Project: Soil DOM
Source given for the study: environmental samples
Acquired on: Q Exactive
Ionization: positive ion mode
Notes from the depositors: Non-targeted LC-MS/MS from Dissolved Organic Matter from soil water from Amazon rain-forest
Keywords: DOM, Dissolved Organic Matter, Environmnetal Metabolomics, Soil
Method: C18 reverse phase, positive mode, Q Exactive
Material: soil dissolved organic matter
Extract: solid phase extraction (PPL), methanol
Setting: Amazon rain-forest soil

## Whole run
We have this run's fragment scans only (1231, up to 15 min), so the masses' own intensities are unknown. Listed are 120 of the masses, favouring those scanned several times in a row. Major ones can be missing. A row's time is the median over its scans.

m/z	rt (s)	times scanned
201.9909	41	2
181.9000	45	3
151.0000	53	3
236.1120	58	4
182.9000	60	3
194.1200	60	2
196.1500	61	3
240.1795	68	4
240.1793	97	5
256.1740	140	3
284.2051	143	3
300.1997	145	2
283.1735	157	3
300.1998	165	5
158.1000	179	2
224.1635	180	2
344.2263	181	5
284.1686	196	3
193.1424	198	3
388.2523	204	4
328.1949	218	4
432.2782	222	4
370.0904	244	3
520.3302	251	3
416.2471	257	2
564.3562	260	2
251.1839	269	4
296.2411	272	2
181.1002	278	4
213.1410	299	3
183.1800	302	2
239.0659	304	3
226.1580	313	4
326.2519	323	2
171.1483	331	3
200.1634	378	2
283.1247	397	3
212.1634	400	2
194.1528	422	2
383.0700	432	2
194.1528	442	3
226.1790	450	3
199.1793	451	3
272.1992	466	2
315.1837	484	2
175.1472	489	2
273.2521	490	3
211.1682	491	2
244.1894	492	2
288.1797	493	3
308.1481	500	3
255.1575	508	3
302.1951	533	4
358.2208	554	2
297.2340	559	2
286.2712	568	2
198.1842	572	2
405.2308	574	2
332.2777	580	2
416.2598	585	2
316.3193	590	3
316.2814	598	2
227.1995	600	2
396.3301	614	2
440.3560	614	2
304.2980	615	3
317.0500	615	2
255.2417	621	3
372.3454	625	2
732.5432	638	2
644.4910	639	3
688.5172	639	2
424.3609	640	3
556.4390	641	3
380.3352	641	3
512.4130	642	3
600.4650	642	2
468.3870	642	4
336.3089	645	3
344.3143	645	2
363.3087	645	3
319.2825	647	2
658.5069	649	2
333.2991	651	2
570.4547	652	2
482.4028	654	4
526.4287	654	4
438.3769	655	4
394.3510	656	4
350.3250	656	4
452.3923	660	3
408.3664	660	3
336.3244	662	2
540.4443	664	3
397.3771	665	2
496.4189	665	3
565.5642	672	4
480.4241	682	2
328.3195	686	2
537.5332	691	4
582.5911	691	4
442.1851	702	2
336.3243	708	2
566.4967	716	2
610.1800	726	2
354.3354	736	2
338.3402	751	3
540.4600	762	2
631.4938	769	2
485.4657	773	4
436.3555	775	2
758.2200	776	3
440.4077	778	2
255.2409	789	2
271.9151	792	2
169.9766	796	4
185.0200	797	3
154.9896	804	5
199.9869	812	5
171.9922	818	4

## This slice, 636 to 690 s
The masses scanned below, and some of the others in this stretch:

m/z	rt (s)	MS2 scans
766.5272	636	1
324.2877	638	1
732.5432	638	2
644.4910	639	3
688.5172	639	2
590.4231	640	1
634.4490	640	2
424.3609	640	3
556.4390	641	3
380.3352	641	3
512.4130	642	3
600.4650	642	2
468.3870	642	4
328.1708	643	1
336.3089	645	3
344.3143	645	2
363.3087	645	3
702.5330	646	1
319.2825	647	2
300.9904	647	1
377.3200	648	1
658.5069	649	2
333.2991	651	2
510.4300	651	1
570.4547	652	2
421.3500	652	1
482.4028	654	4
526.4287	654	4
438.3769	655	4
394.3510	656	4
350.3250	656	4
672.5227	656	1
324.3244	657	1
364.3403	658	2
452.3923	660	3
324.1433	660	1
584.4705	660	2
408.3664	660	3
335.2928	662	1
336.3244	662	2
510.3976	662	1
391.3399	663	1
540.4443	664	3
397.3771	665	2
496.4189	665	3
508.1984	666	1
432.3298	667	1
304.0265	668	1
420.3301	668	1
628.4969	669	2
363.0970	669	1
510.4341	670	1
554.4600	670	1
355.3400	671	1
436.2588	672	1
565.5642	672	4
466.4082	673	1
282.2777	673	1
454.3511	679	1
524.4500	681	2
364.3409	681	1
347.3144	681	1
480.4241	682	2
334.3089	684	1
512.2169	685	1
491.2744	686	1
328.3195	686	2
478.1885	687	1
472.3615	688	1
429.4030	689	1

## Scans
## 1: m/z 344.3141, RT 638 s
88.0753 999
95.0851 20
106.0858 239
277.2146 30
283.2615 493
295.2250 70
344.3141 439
Likely formula C20H41NO3 ([M+H]+, ion C20H42NO3+). Likely class: Fatty Acyls.
Candidates for C20H41NO3 [M+H]+, with the chance of each: 0.45 N,N-bis(2-hydroxyethyl)hexadecanamide, CCCCCCCCCCCCCCCC(=O)N(CCO)CCO; 0.05 2-(2-hydroxyethylamino)ethyl hexadecanoate, CCCCCCCCCCCCCCCC(=O)OCCNCCO (in silico); 0.50 none of these
Annotated peaks: m/z 344.3141 C20H42NO3+ precursor; m/z 283.2615 C18H35O2+ (loss of C2H7NO); m/z 106.0858 C4H12NO2+; m/z 88.0753 C4H10NO+

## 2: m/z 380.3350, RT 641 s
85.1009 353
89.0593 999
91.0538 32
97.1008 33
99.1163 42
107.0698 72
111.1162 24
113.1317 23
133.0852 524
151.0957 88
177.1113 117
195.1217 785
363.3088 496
Likely 3,6,9,12-Tetraoxatetracosan-1-ol, CCCCCCCCCCCCOCCOCCOCCOCCO or a close isomer (C20H42O5, [M+NH4]+). Likely class: Organooxygen compounds.
Annotated peaks: m/z 363.3088 C20H43O5+ (loss of NH3); m/z 195.1217 C8H19O5+ (loss of C12H27N); m/z 151.0957 C6H15O4+; m/z 107.0698 C4H11O3+; m/z 99.1163 C7H15+; m/z 85.1009 C6H13+

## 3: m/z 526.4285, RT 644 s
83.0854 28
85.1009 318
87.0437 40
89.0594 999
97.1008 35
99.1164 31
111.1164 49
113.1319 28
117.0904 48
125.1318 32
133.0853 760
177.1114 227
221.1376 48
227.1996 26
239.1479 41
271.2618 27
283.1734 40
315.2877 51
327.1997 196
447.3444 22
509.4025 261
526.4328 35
Likely formula C27H56O8 ([M+NH4]+, ion C27H60NO8+). Likely class: Organooxygen compounds.
Candidates for C27H56O8 [M+NH4]+, with the chance of each: 0.19 CCCCCCCCCCCCCOCCOCCOCCOCCOCCOCCOCCO; 0.10 CCCCCCCCCCCC(C)OCCOCCOCCOCCOCCOCCOCCO (in silico); 0.71 none of these
Annotated peaks: m/z 526.4328 C27H60NO8+ precursor; m/z 509.4025 C27H57O8+ (loss of NH3); m/z 327.1997 C14H31O8+ (loss of C13H29N); m/z 239.1479 C10H23O6+; m/z 117.0904 C6H13O2+; m/z 111.1164 C8H15+; m/z 85.1009 C6H13+

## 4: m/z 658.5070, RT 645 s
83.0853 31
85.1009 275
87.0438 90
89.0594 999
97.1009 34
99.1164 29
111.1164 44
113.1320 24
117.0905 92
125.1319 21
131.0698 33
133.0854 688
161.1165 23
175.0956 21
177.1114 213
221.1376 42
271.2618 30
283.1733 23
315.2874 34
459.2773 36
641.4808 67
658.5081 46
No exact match. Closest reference: Polidocanol, CCCCCCCCCCCCOCCOCCOCCOCCOCCOCCOCCOCCOCCO ([M+NH4]+ 600.4681), shifted by +58.0419 (+C3H6O). That gives C33H68O11 ([M+NH4]+). The scaffold is a hypothesis.
Annotated peaks: m/z 658.5081 C33H72NO11+ precursor; m/z 641.4808 C33H69O11+ (loss of NH3); m/z 315.2874 C19H39O3+; m/z 283.1733 C12H27O7+; m/z 271.2618 C17H35O2+; m/z 221.1376 C10H21O5+; m/z 177.1114 C8H17O4+; m/z 175.0956 C8H15O4+; m/z 161.1165 C8H17O3+; m/z 133.0854 C6H13O3+; m/z 131.0698 C6H11O3+; m/z 125.1319 C9H17+; m/z 117.0905 C6H13O2+; m/z 113.1320 C8H17+; m/z 111.1164 C8H15+; m/z 99.1164 C7H15+; m/z 97.1009 C7H13+; m/z 89.0594 C4H9O2+; m/z 87.0438 C4H7O2+; m/z 85.1009 C6H13+; m/z 83.0853 C6H11+

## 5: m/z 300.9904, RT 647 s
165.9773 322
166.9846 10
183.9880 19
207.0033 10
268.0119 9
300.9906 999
Likely formula C14H8N2S3 ([M+H]+, ion C14H9N2S3+).
Candidates for C14H8N2S3 [M+H]+, with the chance of each: 0.35 2-(1,3-benzothiazol-2-ylsulfanyl)-1,3-benzothiazole, c1ccc2sc(Sc3nc4ccccc4s3)nc2c1; 0.06 1-isothiocyanato-4-(4-isothiocyanatophenyl)sulfanylbenzene, S=C=Nc1ccc(Sc2ccc(N=C=S)cc2)cc1; 0.59 none of these
Annotated peaks: m/z 300.9906 C14H9N2S3+ precursor; m/z 165.9773 C7H4NS2+ (loss of C7H5NS)

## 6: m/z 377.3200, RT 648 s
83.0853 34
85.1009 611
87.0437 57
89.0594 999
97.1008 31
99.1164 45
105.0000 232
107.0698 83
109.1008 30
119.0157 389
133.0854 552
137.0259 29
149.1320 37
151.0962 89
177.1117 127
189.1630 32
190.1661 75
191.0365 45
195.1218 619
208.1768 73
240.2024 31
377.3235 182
Low-mass fragments fit 133.0854 C6H13O3+, 107.0698 C4H11O3+, 89.0594 C4H9O2+, 87.0437 C4H7O2+, 85.1009 C6H13+. Formula: undetermined. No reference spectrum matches.

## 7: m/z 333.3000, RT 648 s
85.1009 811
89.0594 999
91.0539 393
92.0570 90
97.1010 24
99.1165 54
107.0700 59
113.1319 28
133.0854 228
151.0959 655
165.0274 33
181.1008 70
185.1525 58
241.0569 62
Ion formula C19H41O4+; adduct and structure open. Likely class: Organooxygen compounds.
Annotated peaks: m/z 151.0959 C6H15O4+ (loss of C13H26); m/z 107.0700 C4H11O3+; m/z 99.1165 C7H15+; m/z 91.0539 C7H7+; m/z 85.1009 C6H13+

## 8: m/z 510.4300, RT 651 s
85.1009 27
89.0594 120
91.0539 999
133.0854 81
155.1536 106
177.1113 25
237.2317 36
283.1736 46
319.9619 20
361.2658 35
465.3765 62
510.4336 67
Low-mass fragments fit 155.1536 C9H19N2+, 133.0854 C6H13O3+, 91.0539 C7H7+, 89.0594 C4H9O2+. Formula: undetermined. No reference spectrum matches.

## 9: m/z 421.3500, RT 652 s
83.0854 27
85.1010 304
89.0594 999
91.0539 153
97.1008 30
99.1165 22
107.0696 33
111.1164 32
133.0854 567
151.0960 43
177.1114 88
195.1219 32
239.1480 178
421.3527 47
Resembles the [M+H]+ spectrum of Laureth-5 (CCCCCCCCCCCCOCCOCCOCCOCCOCCO, m/z 407.3367); the precursor differs by +CH2. Formula C23H48O6, [M+H]+. Reads as one more CH2 (methylated form or homolog). The link is tentative.
Annotated peaks: m/z 421.3527 C23H49O6+ precursor; m/z 239.1480 C10H23O6+ (loss of C13H26); m/z 195.1219 C8H19O5+; m/z 151.0960 C6H15O4+; m/z 111.1164 C8H15+; m/z 99.1165 C7H15+; m/z 97.1008 C7H13+; m/z 85.1010 C6H13+

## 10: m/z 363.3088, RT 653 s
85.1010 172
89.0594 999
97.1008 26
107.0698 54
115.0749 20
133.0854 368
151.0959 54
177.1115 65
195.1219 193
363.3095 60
Comes out with scan 2, and the two masses fit one molecule, C20H42O5, as [M+NH4]+ there and [M+H]+ here. So this ion is probably C20H43O5+.
Annotated peaks: m/z 363.3095 C20H43O5+ precursor; m/z 195.1219 C8H19O5+ (loss of C12H24); m/z 151.0959 C6H15O4+; m/z 107.0698 C4H11O3+; m/z 85.1010 C6H13+

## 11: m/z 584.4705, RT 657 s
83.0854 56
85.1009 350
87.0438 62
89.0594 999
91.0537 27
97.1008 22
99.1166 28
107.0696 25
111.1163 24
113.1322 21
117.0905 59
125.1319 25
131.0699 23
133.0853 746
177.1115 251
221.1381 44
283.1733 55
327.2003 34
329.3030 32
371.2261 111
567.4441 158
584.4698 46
[M+NH4]+ of C30H62O9; a weak lead is CCCCCCCCCCCCCCOCCOCCOCCOCCOCCOCCOCCOCCO or something close to it. Likely class: Organooxygen compounds.
Annotated peaks: m/z 584.4698 C30H66NO9+ precursor; m/z 567.4441 C30H63O9+ (loss of NH3); m/z 371.2261 C16H35O9+; m/z 283.1733 C12H27O7+; m/z 221.1381 C10H21O5+; m/z 177.1115 C8H17O4+; m/z 133.0853 C6H13O3+; m/z 117.0905 C6H13O2+; m/z 89.0594 C4H9O2+; m/z 87.0438 C4H7O2+; m/z 85.1009 C6H13+; m/z 83.0854 C6H11+

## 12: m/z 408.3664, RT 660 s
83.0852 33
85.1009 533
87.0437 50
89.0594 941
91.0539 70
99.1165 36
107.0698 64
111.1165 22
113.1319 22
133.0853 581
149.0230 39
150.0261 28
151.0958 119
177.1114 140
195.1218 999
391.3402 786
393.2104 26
[M+NH4]+ of C22H46O5; a weak lead is 2-[2-[2-(2-tetradecoxyethoxy)ethoxy]ethoxy]ethanol, CCCCCCCCCCCCCCOCCOCCOCCOCCO or something close to it. Likely class: Organooxygen compounds.
Annotated peaks: m/z 391.3402 C22H47O5+ (loss of NH3); m/z 195.1218 C8H19O5+; m/z 151.0958 C6H15O4+; m/z 107.0698 C4H11O3+; m/z 91.0539 C7H7+; m/z 87.0437 C4H7O2+; m/z 85.1009 C6H13+

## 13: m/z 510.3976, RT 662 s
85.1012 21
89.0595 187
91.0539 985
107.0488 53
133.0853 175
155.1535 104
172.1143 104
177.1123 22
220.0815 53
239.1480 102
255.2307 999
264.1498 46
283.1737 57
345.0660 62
Candidate ion formulas, none certain: C26H56NO8+ 0.53. Top candidate: [M+NH4]+ of C26H52O8. Under C26H56NO8+: fragment formulas: 283.1737 C12H27O7+, 255.2307 C16H31O2+, 239.1480 C10H23O6+, 220.0815 C8H14NO6+, 133.0853 C6H13O3+, 107.0488 C7H7O+, 91.0539 C7H7+, 89.0595 C4H9O2+. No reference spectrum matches.

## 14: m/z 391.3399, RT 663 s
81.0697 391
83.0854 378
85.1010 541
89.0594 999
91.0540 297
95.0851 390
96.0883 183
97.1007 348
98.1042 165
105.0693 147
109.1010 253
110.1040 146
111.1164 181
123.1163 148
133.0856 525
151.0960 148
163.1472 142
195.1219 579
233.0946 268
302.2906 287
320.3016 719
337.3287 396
Appears at about the same time as scan 12, and together they fit one molecule, C22H46O5, as [M+NH4]+ there and [M+H]+ here. So this ion is probably C22H47O5+.
Annotated peaks: m/z 195.1219 C8H19O5+ (loss of C14H28); m/z 163.1472 C12H19+; m/z 151.0960 C6H15O4+; m/z 123.1163 C9H15+; m/z 111.1164 C8H15+; m/z 109.1010 C8H13+; m/z 105.0693 C8H9+; m/z 97.1007 C7H13+; m/z 95.0851 C7H11+; m/z 91.0540 C7H7+; m/z 85.1010 C6H13+; m/z 83.0854 C6H11+; m/z 81.0697 C6H9+

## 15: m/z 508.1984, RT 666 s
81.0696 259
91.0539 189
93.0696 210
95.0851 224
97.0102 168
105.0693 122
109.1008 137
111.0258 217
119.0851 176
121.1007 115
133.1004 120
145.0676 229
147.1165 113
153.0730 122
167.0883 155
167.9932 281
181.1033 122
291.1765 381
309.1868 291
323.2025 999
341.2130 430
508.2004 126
Low-mass fragments fit 147.1165 C11H15+, 133.1004 C10H13+, 121.1007 C9H13+, 119.0851 C9H11+, 109.1008 C8H13+, 105.0693 C8H9+, 95.0851 C7H11+, 93.0696 C7H9+, 91.0539 C7H7+, 81.0696 C6H9+. Candidate ion formulas, none certain: C25H34NO8S+ 0.13. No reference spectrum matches.

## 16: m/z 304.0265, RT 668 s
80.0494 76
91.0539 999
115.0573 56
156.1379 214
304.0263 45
Low-mass fragments fit 91.0539 C7H7+, 80.0494 C5H6N+. Candidate ion formulas, none certain: C14H10NO5S+ 0.23. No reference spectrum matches.

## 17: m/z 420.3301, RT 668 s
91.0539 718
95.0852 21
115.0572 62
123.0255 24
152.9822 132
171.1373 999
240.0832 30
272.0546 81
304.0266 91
Tentative composition C22H46NO6+.
Candidates for C22H42O6 [M+NH4]+, with the chance of each: 0.16 Triethylene glycol bis(2-ethylhexanoate), CCCCC(CC)C(=O)OCCOCCOCCOC(=O)C(CC)CCCC; 0.03 Span 40, CCCCCCCCCCCCCCCC(=O)OCC(O)C1OCC(O)C1O; 0.81 none of these
Annotated peaks: m/z 171.1373 C10H19O2+; m/z 91.0539 C7H7+

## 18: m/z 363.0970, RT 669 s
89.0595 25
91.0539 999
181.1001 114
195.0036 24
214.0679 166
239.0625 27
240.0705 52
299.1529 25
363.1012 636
Low-mass fragments fit 91.0539 C7H7+. Candidate ion formulas, none certain: C21H19N2S2+ 0.19. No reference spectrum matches.

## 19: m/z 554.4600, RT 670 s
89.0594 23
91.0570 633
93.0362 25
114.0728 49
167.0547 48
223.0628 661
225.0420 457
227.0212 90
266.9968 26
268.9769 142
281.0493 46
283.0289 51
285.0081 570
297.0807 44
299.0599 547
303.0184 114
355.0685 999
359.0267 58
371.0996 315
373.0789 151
Likely siloxane background ion.

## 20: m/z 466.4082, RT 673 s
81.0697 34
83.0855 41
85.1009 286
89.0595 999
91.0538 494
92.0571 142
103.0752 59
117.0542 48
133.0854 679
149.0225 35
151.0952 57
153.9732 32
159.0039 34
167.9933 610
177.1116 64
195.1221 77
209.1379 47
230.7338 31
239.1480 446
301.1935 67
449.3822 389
Losses from the precursor: NH3 to 449.3822. Low-mass fragments fit 133.0854 C6H13O3+, 103.0752 C5H11O2+, 91.0538 C7H7+, 89.0595 C4H9O2+, 85.1009 C6H13+. Formula: undetermined. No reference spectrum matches.

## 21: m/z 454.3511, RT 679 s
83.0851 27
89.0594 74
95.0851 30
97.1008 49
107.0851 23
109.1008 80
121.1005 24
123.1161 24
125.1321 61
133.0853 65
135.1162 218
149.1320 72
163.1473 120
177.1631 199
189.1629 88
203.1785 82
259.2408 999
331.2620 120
Likely formula C26H44O5 ([M+NH4]+, ion C26H48NO5+). Likely class: Prenol lipids.
Candidates for C26H44O5 [M+NH4]+, with the chance of each: 0.12 CC(C)C1=CC2CCC3C(C)(C(=O)OCCOCCOCCO)CCCC3(C)C2CC1 (in silico); 0.88 none of these
Annotated peaks: m/z 259.2408 C19H31+ (loss of C7H17NO5); m/z 203.1785 C15H23+; m/z 189.1629 C14H21+; m/z 177.1631 C13H21+; m/z 163.1473 C12H19+; m/z 149.1320 C11H17+; m/z 135.1162 C10H15+; m/z 125.1321 C9H17+; m/z 109.1008 C8H13+; m/z 97.1008 C7H13+

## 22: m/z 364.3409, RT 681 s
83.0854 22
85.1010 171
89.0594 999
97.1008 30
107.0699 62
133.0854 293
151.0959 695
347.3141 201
[M+NH4]+ of C20H42O4; a weak lead is 2-[2-(2-tetradecoxyethoxy)ethoxy]ethanol, CCCCCCCCCCCCCCOCCOCCOCCO or something close to it. Likely class: Organooxygen compounds.
Annotated peaks: m/z 347.3141 C20H43O4+ (loss of NH3); m/z 151.0959 C6H15O4+; m/z 107.0699 C4H11O3+; m/z 85.1010 C6H13+

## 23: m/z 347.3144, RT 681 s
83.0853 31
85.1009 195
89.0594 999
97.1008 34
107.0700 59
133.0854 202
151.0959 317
Elutes with scan 22, and together they fit one molecule, C20H42O4, as [M+NH4]+ there and [M+H]+ here. That would make the ion C20H43O4+.
Annotated peaks: m/z 151.0959 C6H15O4+ (loss of C14H28); m/z 107.0700 C4H11O3+; m/z 85.1009 C6H13+

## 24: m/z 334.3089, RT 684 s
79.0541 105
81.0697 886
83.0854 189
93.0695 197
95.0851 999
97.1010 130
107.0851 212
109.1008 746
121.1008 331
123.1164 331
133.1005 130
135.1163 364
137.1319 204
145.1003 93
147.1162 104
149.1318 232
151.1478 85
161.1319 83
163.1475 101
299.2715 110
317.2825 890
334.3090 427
Ion formula C22H40NO+; adduct and structure open.
Annotated peaks: m/z 334.3090 C22H40NO+ precursor; m/z 317.2825 C22H37O+ (loss of NH3); m/z 299.2715 C22H35+ (loss of H2O + NH3); m/z 163.1475 C12H19+ (loss of C10H21NO); m/z 161.1319 C12H17+ (loss of C10H23NO); m/z 151.1478 C11H19+ (loss of C11H21NO); m/z 149.1318 C11H17+ (loss of C11H23NO); m/z 147.1162 C11H15+ (loss of C11H25NO); m/z 145.1003 C11H13+; m/z 137.1319 C10H17+ (loss of C12H23NO); m/z 135.1163 C10H15+ (loss of C12H25NO); m/z 133.1005 C10H13+; m/z 123.1164 C9H15+; m/z 121.1008 C9H13+; m/z 109.1008 C8H13+; m/z 107.0851 C8H11+; m/z 97.1010 C7H13+; m/z 95.0851 C7H11+; m/z 93.0695 C7H9+; m/z 83.0854 C6H11+; m/z 81.0697 C6H9+; m/z 79.0541 C6H7+

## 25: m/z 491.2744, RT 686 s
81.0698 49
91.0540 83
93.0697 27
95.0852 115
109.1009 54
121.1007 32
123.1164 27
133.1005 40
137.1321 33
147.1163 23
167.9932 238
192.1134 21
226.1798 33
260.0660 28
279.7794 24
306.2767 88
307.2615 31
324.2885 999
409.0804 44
Low-mass fragments fit 109.1009 C8H13+, 95.0852 C7H11+, 91.0540 C7H7+. Formula: undetermined. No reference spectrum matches.

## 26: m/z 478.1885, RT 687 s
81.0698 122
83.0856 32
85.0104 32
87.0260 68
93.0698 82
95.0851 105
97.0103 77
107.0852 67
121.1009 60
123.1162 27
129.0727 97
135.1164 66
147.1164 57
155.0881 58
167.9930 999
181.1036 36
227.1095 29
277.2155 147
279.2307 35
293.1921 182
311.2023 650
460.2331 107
Low-mass fragments fit 147.1164 C11H15+, 135.1164 C10H15+, 121.1009 C9H13+, 107.0852 C8H11+, 95.0851 C7H11+, 93.0698 C7H9+, 81.0698 C6H9+. Formula: undetermined. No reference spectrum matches.

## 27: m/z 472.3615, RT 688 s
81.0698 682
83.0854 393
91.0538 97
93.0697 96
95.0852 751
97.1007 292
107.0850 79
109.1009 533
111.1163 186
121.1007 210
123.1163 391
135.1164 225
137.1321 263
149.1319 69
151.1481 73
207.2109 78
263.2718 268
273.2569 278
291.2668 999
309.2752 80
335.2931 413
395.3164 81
Likely formula C26H46O6 ([M+NH4]+, ion C26H50NO6+).
Annotated peaks: m/z 335.2931 C22H39O2+ (loss of C4H11NO4); m/z 291.2668 C20H35O+ (loss of C6H15NO5); m/z 263.2718 C19H35+; m/z 151.1481 C11H19+; m/z 149.1319 C11H17+; m/z 137.1321 C10H17+; m/z 135.1164 C10H15+; m/z 123.1163 C9H15+; m/z 121.1007 C9H13+; m/z 111.1163 C8H15+; m/z 109.1009 C8H13+; m/z 107.0850 C8H11+; m/z 97.1007 C7H13+; m/z 95.0852 C7H11+; m/z 93.0697 C7H9+; m/z 91.0538 C7H7+; m/z 83.0854 C6H11+; m/z 81.0698 C6H9+

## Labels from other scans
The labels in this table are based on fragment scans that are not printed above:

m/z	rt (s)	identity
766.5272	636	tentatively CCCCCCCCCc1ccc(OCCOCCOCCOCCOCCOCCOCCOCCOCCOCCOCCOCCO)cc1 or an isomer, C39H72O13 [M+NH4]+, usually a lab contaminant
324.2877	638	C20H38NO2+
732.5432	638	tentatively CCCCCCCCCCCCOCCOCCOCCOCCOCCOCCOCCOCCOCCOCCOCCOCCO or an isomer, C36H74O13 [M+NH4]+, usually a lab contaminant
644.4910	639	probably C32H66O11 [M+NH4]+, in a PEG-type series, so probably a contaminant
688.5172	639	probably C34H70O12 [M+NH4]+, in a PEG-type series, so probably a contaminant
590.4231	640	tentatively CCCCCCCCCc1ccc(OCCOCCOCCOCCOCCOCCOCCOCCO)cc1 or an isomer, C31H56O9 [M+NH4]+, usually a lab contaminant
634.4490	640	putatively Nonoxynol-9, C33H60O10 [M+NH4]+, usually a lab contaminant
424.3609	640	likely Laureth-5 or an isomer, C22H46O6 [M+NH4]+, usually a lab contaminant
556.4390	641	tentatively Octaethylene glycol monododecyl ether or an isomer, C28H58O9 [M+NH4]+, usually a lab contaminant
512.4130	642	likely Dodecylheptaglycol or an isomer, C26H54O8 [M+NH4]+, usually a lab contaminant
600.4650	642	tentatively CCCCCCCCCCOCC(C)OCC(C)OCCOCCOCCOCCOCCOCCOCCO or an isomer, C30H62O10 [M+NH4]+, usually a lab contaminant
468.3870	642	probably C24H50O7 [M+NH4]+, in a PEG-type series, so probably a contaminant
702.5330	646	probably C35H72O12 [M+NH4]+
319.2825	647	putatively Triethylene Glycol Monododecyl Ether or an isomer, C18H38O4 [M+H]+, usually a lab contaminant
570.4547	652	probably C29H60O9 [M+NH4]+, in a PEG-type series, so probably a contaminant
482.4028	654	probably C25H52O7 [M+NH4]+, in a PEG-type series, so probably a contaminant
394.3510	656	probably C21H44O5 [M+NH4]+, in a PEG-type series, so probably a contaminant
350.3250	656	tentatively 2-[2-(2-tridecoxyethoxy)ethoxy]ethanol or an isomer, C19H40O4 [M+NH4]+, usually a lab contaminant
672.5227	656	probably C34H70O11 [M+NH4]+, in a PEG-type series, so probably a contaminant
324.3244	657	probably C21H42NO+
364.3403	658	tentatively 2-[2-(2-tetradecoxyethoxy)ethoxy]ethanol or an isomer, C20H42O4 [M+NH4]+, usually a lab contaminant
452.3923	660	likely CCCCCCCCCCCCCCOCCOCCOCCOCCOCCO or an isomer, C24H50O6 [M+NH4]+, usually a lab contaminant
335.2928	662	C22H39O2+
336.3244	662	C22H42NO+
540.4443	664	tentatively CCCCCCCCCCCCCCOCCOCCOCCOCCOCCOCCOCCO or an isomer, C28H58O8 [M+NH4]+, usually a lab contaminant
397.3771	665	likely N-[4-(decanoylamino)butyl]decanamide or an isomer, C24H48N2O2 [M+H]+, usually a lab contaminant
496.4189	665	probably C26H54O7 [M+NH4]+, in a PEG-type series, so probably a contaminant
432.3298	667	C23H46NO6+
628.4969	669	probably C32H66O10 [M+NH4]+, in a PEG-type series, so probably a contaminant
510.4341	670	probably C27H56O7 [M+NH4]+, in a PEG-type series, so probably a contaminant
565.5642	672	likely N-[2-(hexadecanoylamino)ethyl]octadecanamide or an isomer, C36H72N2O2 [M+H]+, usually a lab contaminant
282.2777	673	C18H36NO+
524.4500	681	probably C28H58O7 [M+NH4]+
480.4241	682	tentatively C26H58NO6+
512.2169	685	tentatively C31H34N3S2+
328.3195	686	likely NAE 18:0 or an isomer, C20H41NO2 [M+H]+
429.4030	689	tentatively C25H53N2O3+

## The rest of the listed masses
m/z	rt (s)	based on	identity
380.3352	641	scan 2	likely 3,6,9,12-Tetraoxatetracosan-1-ol or an isomer, C20H42O5 [M+NH4]+, usually a lab contaminant
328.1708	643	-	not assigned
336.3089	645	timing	probably [M+NH4]+ of the molecule that gives 319.2825 (putatively Triethylene Glycol Monododecyl Ether or an isomer), usually a lab contaminant
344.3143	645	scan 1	probably C20H41NO3 [M+H]+
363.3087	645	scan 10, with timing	probably [M+H]+ of the molecule that gives 380.3352 (likely 3,6,9,12-Tetraoxatetracosan-1-ol or an isomer), usually a lab contaminant
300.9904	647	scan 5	probably C14H8N2S3 [M+H]+
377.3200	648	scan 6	not assigned
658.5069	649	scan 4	probably C33H68O11 [M+NH4]+
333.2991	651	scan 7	C19H41O4+
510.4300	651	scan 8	not assigned
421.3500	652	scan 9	probably C23H48O6 [M+H]+
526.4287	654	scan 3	probably C27H56O8 [M+NH4]+, in a PEG-type series, so probably a contaminant
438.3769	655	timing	probably [M+NH4]+ of the molecule that gives 421.3500 (C23H48O6)
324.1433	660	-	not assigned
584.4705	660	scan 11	tentatively CCCCCCCCCCCCCCOCCOCCOCCOCCOCCOCCOCCOCCO or an isomer, C30H62O9 [M+NH4]+, usually a lab contaminant
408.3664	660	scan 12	tentatively 2-[2-[2-(2-tetradecoxyethoxy)ethoxy]ethoxy]ethanol or an isomer, C22H46O5 [M+NH4]+, usually a lab contaminant
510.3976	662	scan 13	not assigned
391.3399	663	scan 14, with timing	probably [M+H]+ of the molecule that gives 408.3664 (C22H46O5), usually a lab contaminant
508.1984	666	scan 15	not assigned
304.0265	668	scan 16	not assigned
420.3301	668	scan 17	tentatively C22H46NO6+
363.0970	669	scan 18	not assigned
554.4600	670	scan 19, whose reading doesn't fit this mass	probably an ethoxylated polymer, one of a series 44.026 Da apart in neutral mass
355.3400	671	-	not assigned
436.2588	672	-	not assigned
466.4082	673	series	probably an ethoxylated polymer, one of a series 44.026 Da apart in neutral mass
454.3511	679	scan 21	probably C26H44O5 [M+NH4]+
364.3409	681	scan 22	tentatively 2-[2-(2-tetradecoxyethoxy)ethoxy]ethanol or an isomer, C20H42O4 [M+NH4]+, usually a lab contaminant
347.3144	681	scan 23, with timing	probably [M+H]+ of the molecule that gives 364.3409 (tentatively 2-[2-(2-tetradecoxyethoxy)ethoxy]ethanol or an isomer), usually a lab contaminant
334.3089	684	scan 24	C22H40NO+
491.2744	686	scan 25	not assigned
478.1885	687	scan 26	not assigned
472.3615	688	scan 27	probably C26H46O6 [M+NH4]+

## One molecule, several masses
- At 641 s, 2 masses probably come from one molecule, likely 3,6,9,12-Tetraoxatetracosan-1-ol or an isomer (C20H42O5), usually a lab contaminant: 380.3352 [M+NH4]+ and 363.3087 [M+H]+.
- At 647 s, 2 masses probably come from one molecule, putatively Triethylene Glycol Monododecyl Ether or an isomer (C18H38O4), usually a lab contaminant: 319.2825 [M+H]+ and 336.3089 [M+NH4]+.
- At 652 s, 2 masses probably come from one molecule, C23H48O6: 421.3500 [M+H]+ and 438.3769 [M+NH4]+.
- At 660 s, 2 masses probably come from one molecule, tentatively 2-[2-[2-(2-tetradecoxyethoxy)ethoxy]ethoxy]ethanol or an isomer (C22H46O5), usually a lab contaminant: 408.3664 [M+NH4]+ and 391.3399 [M+H]+.
- At 681 s, 2 masses probably come from one molecule, tentatively 2-[2-(2-tetradecoxyethoxy)ethoxy]ethanol or an isomer (C20H42O4), usually a lab contaminant: 364.3409 [M+NH4]+ and 347.3144 [M+H]+.